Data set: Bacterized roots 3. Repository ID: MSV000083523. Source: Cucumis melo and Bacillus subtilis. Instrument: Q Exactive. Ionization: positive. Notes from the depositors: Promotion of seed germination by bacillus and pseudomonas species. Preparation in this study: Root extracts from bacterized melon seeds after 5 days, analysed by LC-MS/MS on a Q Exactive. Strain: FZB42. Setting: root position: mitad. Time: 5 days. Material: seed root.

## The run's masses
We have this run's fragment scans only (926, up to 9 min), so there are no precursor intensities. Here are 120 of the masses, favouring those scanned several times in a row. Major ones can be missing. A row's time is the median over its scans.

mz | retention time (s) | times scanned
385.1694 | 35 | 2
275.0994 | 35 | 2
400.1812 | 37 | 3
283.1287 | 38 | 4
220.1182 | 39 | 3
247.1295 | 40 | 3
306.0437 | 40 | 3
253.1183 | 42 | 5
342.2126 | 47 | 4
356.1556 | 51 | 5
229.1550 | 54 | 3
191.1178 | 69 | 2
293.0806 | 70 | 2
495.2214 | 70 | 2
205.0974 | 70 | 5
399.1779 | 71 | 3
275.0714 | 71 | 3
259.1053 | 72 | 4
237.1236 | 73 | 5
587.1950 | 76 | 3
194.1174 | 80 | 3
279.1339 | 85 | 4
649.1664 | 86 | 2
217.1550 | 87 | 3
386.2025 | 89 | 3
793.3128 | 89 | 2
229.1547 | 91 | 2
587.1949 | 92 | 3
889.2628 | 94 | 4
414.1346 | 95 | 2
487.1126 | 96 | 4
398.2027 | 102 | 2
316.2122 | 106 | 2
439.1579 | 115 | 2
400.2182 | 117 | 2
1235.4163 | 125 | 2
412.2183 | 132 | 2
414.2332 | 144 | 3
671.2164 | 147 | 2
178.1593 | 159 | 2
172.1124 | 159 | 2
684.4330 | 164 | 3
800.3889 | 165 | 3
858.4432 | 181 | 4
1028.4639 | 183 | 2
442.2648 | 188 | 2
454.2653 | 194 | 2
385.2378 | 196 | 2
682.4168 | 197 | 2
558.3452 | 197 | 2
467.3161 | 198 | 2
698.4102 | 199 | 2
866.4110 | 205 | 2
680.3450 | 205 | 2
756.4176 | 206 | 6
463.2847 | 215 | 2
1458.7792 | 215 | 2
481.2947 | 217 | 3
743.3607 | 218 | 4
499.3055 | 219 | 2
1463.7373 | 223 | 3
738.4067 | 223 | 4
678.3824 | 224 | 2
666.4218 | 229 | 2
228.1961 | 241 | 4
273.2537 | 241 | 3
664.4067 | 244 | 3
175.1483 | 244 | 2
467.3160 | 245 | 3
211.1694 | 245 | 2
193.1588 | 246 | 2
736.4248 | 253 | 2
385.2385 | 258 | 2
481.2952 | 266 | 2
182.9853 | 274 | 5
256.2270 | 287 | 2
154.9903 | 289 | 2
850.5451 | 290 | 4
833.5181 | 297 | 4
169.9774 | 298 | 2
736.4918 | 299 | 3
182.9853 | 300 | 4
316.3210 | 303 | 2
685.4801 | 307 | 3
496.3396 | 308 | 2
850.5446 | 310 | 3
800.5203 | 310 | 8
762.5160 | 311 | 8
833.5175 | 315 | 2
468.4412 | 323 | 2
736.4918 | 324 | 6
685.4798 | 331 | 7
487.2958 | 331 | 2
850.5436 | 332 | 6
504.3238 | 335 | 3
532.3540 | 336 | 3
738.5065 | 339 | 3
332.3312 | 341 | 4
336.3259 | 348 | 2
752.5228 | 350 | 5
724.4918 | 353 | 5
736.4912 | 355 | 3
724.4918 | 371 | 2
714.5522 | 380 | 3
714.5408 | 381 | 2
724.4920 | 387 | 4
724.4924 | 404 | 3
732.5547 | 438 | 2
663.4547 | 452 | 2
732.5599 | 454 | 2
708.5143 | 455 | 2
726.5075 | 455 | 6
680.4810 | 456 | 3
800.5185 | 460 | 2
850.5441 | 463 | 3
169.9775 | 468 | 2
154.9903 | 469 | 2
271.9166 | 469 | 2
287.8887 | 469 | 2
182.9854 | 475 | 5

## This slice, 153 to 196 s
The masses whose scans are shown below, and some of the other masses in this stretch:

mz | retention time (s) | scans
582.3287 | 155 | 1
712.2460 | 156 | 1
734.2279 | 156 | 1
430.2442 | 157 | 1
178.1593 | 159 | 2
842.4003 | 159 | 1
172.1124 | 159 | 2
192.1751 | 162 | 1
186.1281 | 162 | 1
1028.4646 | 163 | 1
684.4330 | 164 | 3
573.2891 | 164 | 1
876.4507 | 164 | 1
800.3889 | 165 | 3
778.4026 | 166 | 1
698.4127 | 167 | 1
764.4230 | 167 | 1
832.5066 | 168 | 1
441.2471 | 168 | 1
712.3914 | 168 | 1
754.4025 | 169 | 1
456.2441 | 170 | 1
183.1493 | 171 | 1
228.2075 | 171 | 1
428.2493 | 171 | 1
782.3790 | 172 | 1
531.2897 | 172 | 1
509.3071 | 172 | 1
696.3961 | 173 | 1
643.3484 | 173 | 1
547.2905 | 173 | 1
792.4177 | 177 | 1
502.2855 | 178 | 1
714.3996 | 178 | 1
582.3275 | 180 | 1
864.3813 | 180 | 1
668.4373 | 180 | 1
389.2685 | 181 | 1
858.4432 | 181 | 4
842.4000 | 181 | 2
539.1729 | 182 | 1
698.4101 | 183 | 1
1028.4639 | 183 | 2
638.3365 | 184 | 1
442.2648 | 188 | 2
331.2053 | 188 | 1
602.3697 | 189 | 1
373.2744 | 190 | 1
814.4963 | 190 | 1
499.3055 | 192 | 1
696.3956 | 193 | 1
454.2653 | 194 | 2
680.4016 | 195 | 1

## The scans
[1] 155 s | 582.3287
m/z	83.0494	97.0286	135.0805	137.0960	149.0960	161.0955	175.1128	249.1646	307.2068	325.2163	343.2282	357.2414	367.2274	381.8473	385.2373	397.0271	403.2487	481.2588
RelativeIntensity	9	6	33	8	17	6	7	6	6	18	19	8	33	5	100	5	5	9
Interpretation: Ion C30H48NO10+, likely [M+NH4]+ of C30H44O10; structure open.
Possible structures for C30H44O10 [M+NH4]+ (probability): 22% CC(=O)C1C(O)CC2(C)C3CC=C4C(CC(OC5OC(CO)C(O)C(O)C5O)C(=O)C4(C)C)C3(C)C(=O)CC12C; 78% none of these
Peak assignments: 83.0494 = C5H7O+; 97.0286 = C5H5O2+; 135.0805 = C9H11O+; 137.0960 = C9H13O+; 149.0960 = C10H13O+; 161.0955 = C11H13O+; 249.1646 = C19H21+; 325.2163 = C22H29O2+; 357.2414 = C23H33O3+; 385.2373 = C24H33O4+; 403.2487 = C24H35O5+; 481.2588 = C29H37O6+

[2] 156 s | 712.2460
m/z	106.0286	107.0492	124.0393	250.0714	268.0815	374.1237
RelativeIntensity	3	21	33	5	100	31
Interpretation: Best ion formula, uncertain: C30H43NNaO17+. This ion alone may not settle the call.
Peak assignments: 107.0492 = C7H7O+; 124.0393 = C6H6NO2+; 250.0714 = C12H12NO5+; 268.0815 = C12H14NO6+; 374.1237 = C19H20NO7+

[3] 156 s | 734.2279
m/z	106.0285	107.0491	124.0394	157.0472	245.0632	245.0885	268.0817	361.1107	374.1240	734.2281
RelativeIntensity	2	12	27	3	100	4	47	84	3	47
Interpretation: Candidate ion formulas, none certain: C32H41NNaO17+, score 0.63. Top candidate: [M+Na]+ of C32H41NO17. Assuming C32H41NNaO17+: assigned product ions: 361.1107 C13H22NaO10+, 268.0817 C12H14NO6+, 245.0632 C8H14NaO7+, 124.0394 C6H6NO2+, 107.0491 C7H7O+. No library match.

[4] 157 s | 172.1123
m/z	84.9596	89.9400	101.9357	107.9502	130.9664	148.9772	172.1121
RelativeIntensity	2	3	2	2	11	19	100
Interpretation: Reads as inorganic or metal-containing ion.

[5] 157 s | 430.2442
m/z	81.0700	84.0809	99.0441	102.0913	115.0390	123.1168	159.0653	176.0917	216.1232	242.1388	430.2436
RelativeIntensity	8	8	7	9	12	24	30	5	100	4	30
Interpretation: Likely COC(=O)CCC(=O)OCCN1C(C)(C)CC(OC(=O)CCC(=O)OC)CC1(C)C (C21H35NO8, [M+H]+). Likely class: Carboxylic acids and derivatives.
Possible structures for C21H35NO8 [M+H]+ (probability): 78% COC(=O)CCC(=O)OCCN1C(C)(C)CC(OC(=O)CCC(=O)OC)CC1(C)C; 22% none of these
Peak assignments: 81.0700 = C6H9+; 84.0809 = C5H10N+ tetrahydropyridinium (piperidine type); 99.0441 = C5H7O2+; 102.0913 = C5H12NO+; 115.0390 = C5H7O3+; 123.1168 = C9H15+; 159.0653 = C7H11O4+; 176.0917 = C7H14NO4+; 216.1232 = C10H18NO4+; 430.2436 = C21H36NO8+ (precursor)

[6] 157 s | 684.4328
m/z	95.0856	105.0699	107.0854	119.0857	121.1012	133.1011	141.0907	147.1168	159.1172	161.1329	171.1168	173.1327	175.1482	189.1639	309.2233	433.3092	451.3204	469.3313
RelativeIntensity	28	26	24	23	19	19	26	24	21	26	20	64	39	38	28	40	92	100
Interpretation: Ion C36H62NO11+, likely [M+NH4]+ of C36H58O11; structure open.
Peak assignments: 95.0856 = C7H11+; 105.0699 = C8H9+; 107.0854 = C8H11+; 119.0857 = C9H11+; 121.1012 = C9H13+; 133.1011 = C10H13+; 141.0907 = C8H13O2+; 147.1168 = C11H15+; 159.1172 = C12H15+; 161.1329 = C12H17+; 171.1168 = C13H15+; 173.1327 = C13H17+; 175.1482 = C13H19+; 189.1639 = C14H21+

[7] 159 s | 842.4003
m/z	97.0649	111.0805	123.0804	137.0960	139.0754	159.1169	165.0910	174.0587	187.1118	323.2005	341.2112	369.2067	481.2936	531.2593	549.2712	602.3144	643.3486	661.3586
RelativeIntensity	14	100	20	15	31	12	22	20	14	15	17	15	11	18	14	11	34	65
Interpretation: Low-mass fragments fit 159.1169 C12H15+, 137.0960 C9H13O+, 123.0804 C8H11O+, 111.0805 C7H11O+, 97.0649 C6H9O+. Formula: undetermined. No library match.

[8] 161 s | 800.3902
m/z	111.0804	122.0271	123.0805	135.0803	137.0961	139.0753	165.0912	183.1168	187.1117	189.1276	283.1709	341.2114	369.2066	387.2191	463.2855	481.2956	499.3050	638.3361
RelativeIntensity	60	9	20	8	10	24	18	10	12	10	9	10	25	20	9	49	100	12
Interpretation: Ion C39H62NO14S+, likely [M+H]+ of C39H61NO14S; structure open. Likely class: Steroids and steroid derivatives.
Possible structures for C39H61NO14S [M+H]+ (probability): 14% CC1(C)C(=O)C(OC2OC(CO)C(O)C(O)C2O)CC2C1=CCC1C2(C)C(=O)CC2(C)C(C(C)(O)C(=O)CC(SCC(N)C(=O)O)C(C)(C)O)C(O)CC12C (in silico); 86% none of these
Peak assignments: 111.0804 = C7H11O+; 122.0271 = C3H8NO2S+; 123.0805 = C8H11O+; 135.0803 = C9H11O+; 137.0961 = C9H13O+; 139.0753 = C8H11O2+; 165.0912 = C10H13O2+; 183.1168 = C14H15+; 187.1117 = C13H15O+; 189.1276 = C13H17O+; 341.2114 = C22H29O3+; 369.2066 = C23H29O4+; 387.2191 = C20H35O5S+; 463.2855 = C30H39O4+; 481.2956 = C30H41O5+; 499.3050 = C30H43O6+; 638.3361 = C33H52NO9S+

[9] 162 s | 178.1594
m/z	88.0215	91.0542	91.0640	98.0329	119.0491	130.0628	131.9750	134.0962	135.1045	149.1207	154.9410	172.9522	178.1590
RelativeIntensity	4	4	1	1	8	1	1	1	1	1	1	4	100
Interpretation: Best ion formula, uncertain: C12H20N+. The call may need more than this one scan.

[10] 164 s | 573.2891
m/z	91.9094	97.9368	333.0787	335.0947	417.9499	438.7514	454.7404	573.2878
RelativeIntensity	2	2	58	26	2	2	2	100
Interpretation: Ion C26H46NaO12+, likely [M+Na]+ of C26H46O12; structure open.
Peak assignments: 333.0787 = C11H18NaO10+; 335.0947 = C11H20NaO10+; 573.2878 = C26H46NaO12+ (precursor)

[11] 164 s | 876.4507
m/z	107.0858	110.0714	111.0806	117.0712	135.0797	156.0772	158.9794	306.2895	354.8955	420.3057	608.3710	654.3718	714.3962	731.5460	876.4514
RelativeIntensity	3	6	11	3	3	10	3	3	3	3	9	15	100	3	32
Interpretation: Precursor loses C6H10O5 to 714.3962. Low-mass fragments fit 111.0806 C7H11O+, 110.0714 C5H8N3+. Formula: undetermined. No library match.

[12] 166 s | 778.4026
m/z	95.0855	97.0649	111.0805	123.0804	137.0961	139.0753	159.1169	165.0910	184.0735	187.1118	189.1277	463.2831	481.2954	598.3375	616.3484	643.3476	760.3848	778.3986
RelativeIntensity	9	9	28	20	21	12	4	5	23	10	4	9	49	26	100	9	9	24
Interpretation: Best ion formula, uncertain: C40H60NO14+.
Peak assignments: 95.0855 = C7H11+; 97.0649 = C6H9O+; 111.0805 = C7H11O+; 123.0804 = C8H11O+; 137.0961 = C9H13O+; 139.0753 = C8H11O2+; 165.0910 = C10H13O2+; 187.1118 = C13H15O+; 189.1277 = C13H17O+; 463.2831 = C30H39O4+; 481.2954 = C30H41O5+; 598.3375 = C34H48NO8+; 616.3484 = C34H50NO9+; 643.3476 = C36H51O10+; 778.3986 = C40H60NO14+ (precursor)

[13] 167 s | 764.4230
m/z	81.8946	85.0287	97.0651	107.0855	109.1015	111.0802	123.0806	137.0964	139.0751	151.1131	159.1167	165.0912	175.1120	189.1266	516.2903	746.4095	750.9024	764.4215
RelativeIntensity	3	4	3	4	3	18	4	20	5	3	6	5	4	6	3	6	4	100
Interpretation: Low-mass fragments fit 165.0912 C10H13O2+, 159.1167 C12H15+, 137.0964 C9H13O+, 123.0806 C8H11O+, 111.0802 C7H11O+, 109.1015 C8H13+, 107.0855 C8H11+, 97.0651 C6H9O+, 85.0287 C4H5O2+. Formula: undetermined. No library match.

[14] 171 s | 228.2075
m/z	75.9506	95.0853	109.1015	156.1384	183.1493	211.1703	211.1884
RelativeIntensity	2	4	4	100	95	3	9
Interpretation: Best ion formula, uncertain: C12H26N3O+. This scan alone may not settle the call.
Peak assignments: 156.1384 = C9H18NO+; 183.1493 = C10H19N2O+

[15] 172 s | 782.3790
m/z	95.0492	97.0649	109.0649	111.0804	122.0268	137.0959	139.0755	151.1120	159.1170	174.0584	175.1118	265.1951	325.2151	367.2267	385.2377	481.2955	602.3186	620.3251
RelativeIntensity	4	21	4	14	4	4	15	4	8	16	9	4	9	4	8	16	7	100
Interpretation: Ion C39H60NO13S+, likely [M+H]+ of C39H59NO13S; structure open. Likely class: Steroids and steroid derivatives.
Peak assignments: 95.0492 = C6H7O+; 97.0649 = C6H9O+; 111.0804 = C7H11O+; 122.0268 = C3H8NO2S+; 139.0755 = C8H11O2+; 159.1170 = C12H15+; 174.0584 = C7H12NO2S+; 175.1118 = C12H15O+; 265.1951 = C20H25+; 325.2151 = C22H29O2+; 367.2267 = C24H31O3+; 385.2377 = C24H33O4+; 481.2955 = C30H41O5+; 620.3251 = C33H50NO8S+

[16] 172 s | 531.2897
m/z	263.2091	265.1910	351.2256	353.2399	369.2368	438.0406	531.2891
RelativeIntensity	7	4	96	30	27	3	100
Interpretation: Ion C23H44N2NaO10+, likely [M+Na]+ of C23H44N2O10; structure open.
Peak assignments: 263.2091 = C14H28N2NaO+; 351.2256 = C17H32N2NaO4+; 353.2399 = C17H34N2NaO4+; 369.2368 = C17H34N2NaO5+; 531.2891 = C23H44N2NaO10+ (precursor)

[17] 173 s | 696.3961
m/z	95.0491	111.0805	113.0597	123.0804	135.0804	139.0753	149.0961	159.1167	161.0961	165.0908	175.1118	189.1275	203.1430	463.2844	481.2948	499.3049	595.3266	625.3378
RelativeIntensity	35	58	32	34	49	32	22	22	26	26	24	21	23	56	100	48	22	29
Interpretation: Ion C36H58NO12+, likely [M+NH4]+ of C36H54O12; structure open. Likely class: Steroids and steroid derivatives.
Possible structures for C36H54O12 [M+NH4]+ (probability): 12% arvenin III, CC(C)(O)C=CC(=O)C(C)(O)C1C(O)CC2(C)C3CC=C4C(CC(OC5OC(CO)C(O)C(O)C5O)C(=O)C4(C)C)C3(C)C(=O)CC12C; 88% none of these
Peak assignments: 95.0491 = C6H7O+; 111.0805 = C7H11O+; 113.0597 = C6H9O2+; 123.0804 = C8H11O+; 135.0804 = C9H11O+; 139.0753 = C8H11O2+; 149.0961 = C10H13O+; 159.1167 = C12H15+; 161.0961 = C11H13O+; 165.0908 = C10H13O2+; 175.1118 = C12H15O+; 189.1275 = C13H17O+; 203.1430 = C14H19O+; 499.3049 = C30H43O6+; 595.3266 = C35H47O8+; 625.3378 = C36H49O9+

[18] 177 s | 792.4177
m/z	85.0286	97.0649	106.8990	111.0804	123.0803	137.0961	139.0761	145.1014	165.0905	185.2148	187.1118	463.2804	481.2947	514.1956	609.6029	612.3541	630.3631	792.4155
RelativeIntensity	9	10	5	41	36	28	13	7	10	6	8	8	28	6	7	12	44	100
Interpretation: Precursor loses C6H10O5 to 630.3631, C6H12O6 to 612.3541. Low-mass fragments fit 145.1014 C11H13+, 137.0961 C9H13O+, 123.0803 C8H11O+, 111.0804 C7H11O+, 97.0649 C6H9O+, 85.0286 C4H5O2+. Formula: undetermined. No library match.

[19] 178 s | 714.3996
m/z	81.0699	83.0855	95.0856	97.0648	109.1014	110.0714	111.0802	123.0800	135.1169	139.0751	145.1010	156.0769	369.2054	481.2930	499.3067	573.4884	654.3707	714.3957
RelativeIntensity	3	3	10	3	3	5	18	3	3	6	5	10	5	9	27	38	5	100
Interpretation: Low-mass fragments fit 156.0769 C6H10N3O2+, 145.1010 C11H13+, 135.1169 C10H15+, 111.0802 C7H11O+, 110.0714 C5H8N3+, 109.1014 C8H13+, 97.0648 C6H9O+, 95.0856 C7H11+, 83.0855 C6H11+, 81.0699 C6H9+. Formula: undetermined. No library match.

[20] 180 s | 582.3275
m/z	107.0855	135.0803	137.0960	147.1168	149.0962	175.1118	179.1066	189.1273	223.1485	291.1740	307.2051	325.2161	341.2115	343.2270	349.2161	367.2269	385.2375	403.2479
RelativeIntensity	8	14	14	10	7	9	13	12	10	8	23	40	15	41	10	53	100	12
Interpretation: [M+NH4]+ of C30H44O10; a weak lead is CC(=O)C1C(O)CC2(C)C3CC=C4C(CC(OC5OC(CO)C(O)C(O)C5O)C(=O)C4(C)C)C3(C)C(=O)CC12C or something close to it. Likely class: Steroids and steroid derivatives.
Possible structures for C30H44O10 [M+NH4]+ (probability): 39% CC(=O)C1C(O)CC2(C)C3CC=C4C(CC(OC5OC(CO)C(O)C(O)C5O)C(=O)C4(C)C)C3(C)C(=O)CC12C; 61% none of these
Peak assignments: 107.0855 = C8H11+; 135.0803 = C9H11O+; 137.0960 = C9H13O+; 147.1168 = C11H15+; 149.0962 = C10H13O+; 175.1118 = C12H15O+; 179.1066 = C11H15O2+; 189.1273 = C13H17O+; 223.1485 = C17H19+; 291.1740 = C21H23O+; 307.2051 = C22H27O+; 325.2161 = C22H29O2+; 341.2115 = C22H29O3+; 343.2270 = C22H31O3+; 385.2375 = C24H33O4+; 403.2479 = C24H35O5+

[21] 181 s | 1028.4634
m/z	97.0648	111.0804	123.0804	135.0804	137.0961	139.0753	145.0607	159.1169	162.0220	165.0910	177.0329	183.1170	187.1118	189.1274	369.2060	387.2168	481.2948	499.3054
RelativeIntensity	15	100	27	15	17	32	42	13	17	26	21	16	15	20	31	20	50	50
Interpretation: Ion C48H74N3O19S+, likely [M+H]+ of C48H73N3O19S; structure open. Likely class: Steroids and steroid derivatives.
Peak assignments: 97.0648 = C6H9O+; 111.0804 = C7H11O+; 123.0804 = C8H11O+; 135.0804 = C9H11O+; 137.0961 = C9H13O+; 139.0753 = C8H11O2+; 145.0607 = C5H9N2O3+; 159.1169 = C12H15+; 162.0220 = C5H8NO3S+; 165.0910 = C10H13O2+; 183.1170 = C14H15+; 187.1118 = C13H15O+; 189.1274 = C13H17O+

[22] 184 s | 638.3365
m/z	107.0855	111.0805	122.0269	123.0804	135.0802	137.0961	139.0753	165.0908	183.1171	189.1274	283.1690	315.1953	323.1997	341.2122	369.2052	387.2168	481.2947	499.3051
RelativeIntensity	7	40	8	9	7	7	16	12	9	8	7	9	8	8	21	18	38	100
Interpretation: Best ion formula, uncertain: C33H52NO9S+.
Peak assignments: 107.0855 = C8H11+; 111.0805 = C7H11O+; 122.0269 = C3H8NO2S+; 123.0804 = C8H11O+; 135.0802 = C9H11O+; 137.0961 = C9H13O+; 139.0753 = C8H11O2+; 165.0908 = C10H13O2+; 183.1171 = C14H15+; 189.1274 = C13H17O+; 283.1690 = C19H23O2+; 315.1953 = C20H27O3+; 323.1997 = C22H27O2+; 341.2122 = C22H29O3+; 369.2052 = C23H29O4+; 387.2168 = C23H31O5+; 481.2947 = C30H41O5+; 499.3051 = C30H43O6+

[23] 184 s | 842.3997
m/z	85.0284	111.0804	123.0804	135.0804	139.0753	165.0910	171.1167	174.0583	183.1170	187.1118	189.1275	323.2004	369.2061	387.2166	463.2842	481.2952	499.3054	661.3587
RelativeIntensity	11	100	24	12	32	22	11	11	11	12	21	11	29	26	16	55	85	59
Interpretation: Best ion formula, uncertain: C41H64NO15S+.
Peak assignments: 85.0284 = C4H5O2+; 111.0804 = C7H11O+; 123.0804 = C8H11O+; 135.0804 = C9H11O+; 139.0753 = C8H11O2+; 165.0910 = C10H13O2+; 171.1167 = C13H15+; 174.0583 = C7H12NO2S+; 183.1170 = C14H15+; 187.1118 = C13H15O+; 189.1275 = C13H17O+; 323.2004 = C22H27O2+; 369.2061 = C23H29O4+; 387.2166 = C23H31O5+; 463.2842 = C30H39O4+; 481.2952 = C30H41O5+; 499.3054 = C30H43O6+; 661.3587 = C36H53O11+

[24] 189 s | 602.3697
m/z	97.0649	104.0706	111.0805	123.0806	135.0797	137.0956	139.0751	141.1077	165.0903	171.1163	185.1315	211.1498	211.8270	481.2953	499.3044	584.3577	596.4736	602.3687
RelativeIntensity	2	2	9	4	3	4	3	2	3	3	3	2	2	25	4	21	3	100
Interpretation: Best ion formula, uncertain: C34H52NO8+. This scan alone may not settle the call.
Peak assignments: 97.0649 = C6H9O+; 104.0706 = C4H10NO2+; 111.0805 = C7H11O+; 123.0806 = C8H11O+; 135.0797 = C9H11O+; 137.0956 = C9H13O+; 139.0751 = C8H11O2+; 165.0903 = C10H13O2+; 171.1163 = C13H15+; 185.1315 = C14H17+; 481.2953 = C30H41O5+; 499.3044 = C30H43O6+; 584.3577 = C34H50NO7+; 602.3687 = C34H52NO8+ (precursor)

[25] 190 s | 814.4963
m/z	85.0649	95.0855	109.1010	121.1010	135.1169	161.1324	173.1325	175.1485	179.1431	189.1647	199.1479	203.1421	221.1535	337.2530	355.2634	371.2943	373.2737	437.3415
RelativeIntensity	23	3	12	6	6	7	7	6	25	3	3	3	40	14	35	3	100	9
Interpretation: Ion C42H72NO14+, likely [M+NH4]+ of C42H68O14; structure open. This scan alone may not settle the call.
Possible structures for C42H68O14 [M+NH4]+ (probability): 7% CC(C)(O)C=CCC(C)(O)C1CCC2(C)C3CC=C4C(CCC(OC5OC(CO)C(O)C(O)C5OC5OC(CO)C(O)C(O)C5O)C4(C)C)C3(C)C(=O)CC12C (in silico); 3% CC(C)(O)C=CCC(C)(O)C1CCC2(C)C3CC=C4C(CCC(OC5OC(COC6OC(CO)C(O)C(O)C6O)C(O)C(O)C5O)C4(C)C)C3(C)C(=O)CC12C (in silico); 90% none of these
Peak assignments: 85.0649 = C5H9O+; 109.1010 = C8H13+; 121.1010 = C9H13+; 135.1169 = C10H15+; 161.1324 = C12H17+; 173.1325 = C13H17+; 175.1485 = C13H19+; 179.1431 = C12H19O+; 221.1535 = C14H21O2+; 337.2530 = C24H33O+; 355.2634 = C24H35O2+; 373.2737 = C24H37O3+; 437.3415 = C30H45O2+

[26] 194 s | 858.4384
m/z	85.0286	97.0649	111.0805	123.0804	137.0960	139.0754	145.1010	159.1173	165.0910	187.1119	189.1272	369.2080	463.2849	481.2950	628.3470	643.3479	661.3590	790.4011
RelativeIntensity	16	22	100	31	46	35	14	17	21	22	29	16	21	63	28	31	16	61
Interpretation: Low-mass fragments fit 159.1173 C12H15+, 145.1010 C11H13+, 137.0960 C9H13O+, 123.0804 C8H11O+, 111.0805 C7H11O+, 97.0649 C6H9O+, 85.0286 C4H5O2+. Formula: undetermined. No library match.

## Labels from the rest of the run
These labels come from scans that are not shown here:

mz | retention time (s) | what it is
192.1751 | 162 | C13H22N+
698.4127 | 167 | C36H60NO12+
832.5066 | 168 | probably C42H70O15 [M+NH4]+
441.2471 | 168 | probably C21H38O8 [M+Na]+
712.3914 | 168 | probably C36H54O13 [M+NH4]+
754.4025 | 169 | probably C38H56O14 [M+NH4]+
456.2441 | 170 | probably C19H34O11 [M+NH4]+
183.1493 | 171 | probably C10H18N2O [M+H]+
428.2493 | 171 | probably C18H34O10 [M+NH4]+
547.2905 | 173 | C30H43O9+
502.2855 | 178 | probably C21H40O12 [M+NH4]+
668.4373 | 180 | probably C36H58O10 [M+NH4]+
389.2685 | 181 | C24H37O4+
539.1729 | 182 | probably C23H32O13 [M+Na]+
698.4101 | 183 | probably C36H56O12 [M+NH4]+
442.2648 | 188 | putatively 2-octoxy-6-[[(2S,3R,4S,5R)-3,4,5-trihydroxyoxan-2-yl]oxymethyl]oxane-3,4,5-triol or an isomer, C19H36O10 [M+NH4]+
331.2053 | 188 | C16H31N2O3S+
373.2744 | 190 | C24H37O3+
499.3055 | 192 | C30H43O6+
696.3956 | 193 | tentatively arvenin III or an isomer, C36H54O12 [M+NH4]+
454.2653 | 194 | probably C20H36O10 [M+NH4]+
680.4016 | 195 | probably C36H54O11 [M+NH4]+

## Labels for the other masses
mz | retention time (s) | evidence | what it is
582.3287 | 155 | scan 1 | probably C30H44O10 [M+NH4]+
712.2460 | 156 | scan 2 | tentatively C30H43NNaO17+
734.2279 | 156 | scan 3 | unknown
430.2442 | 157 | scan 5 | likely COC(=O)CCC(=O)OCCN1C(C)(C)CC(OC(=O)CCC(=O)OC)CC1(C)C, C21H35NO8 [M+H]+, usually a lab contaminant
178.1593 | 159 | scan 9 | tentatively C12H20N+
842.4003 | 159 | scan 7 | unknown
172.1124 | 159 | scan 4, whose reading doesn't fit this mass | unknown
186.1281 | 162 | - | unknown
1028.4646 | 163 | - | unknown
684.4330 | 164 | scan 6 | probably C36H58O11 [M+NH4]+
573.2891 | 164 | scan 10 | probably C26H46O12 [M+Na]+
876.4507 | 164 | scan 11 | unknown
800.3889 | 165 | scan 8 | probably C39H61NO14S [M+H]+
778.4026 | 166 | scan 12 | tentatively C40H60NO14+
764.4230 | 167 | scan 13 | unknown
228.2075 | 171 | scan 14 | tentatively C12H26N3O+
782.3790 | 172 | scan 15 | probably C39H59NO13S [M+H]+
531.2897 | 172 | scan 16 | probably C23H44N2O10 [M+Na]+
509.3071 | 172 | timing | probably [M+H]+ of the molecule that gives 531.2897 (C23H44N2O10)
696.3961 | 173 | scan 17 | probably C36H54O12 [M+NH4]+
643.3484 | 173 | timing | probably [M+H-2H2O]+ of the molecule that gives 696.3961 (C36H54O12)
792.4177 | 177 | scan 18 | unknown
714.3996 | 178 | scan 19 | unknown
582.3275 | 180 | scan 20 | tentatively CC(=O)C1C(O)CC2(C)C3CC=C4C(CC(OC5OC(CO)C(O)C(O)C5O)C(=O)C4(C)C)C3(C)C(=O)CC12C or an isomer, C30H44O10 [M+NH4]+
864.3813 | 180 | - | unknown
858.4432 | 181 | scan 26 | unknown
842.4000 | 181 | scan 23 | tentatively C41H64NO15S+
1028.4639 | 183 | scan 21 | probably C48H73N3O19S [M+H]+
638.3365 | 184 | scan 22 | tentatively C33H52NO9S+
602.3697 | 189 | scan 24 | tentatively C34H52NO8+
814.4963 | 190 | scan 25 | probably C42H68O14 [M+NH4]+

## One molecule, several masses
- At 172 s, 2 masses probably come from one molecule, C23H44N2O10: 531.2897 [M+Na]+ and 509.3071 [M+H]+.
- At 173 s, 2 masses probably come from one molecule, C36H54O12: 696.3961 [M+NH4]+ and 643.3484 [M+H-2H2O]+.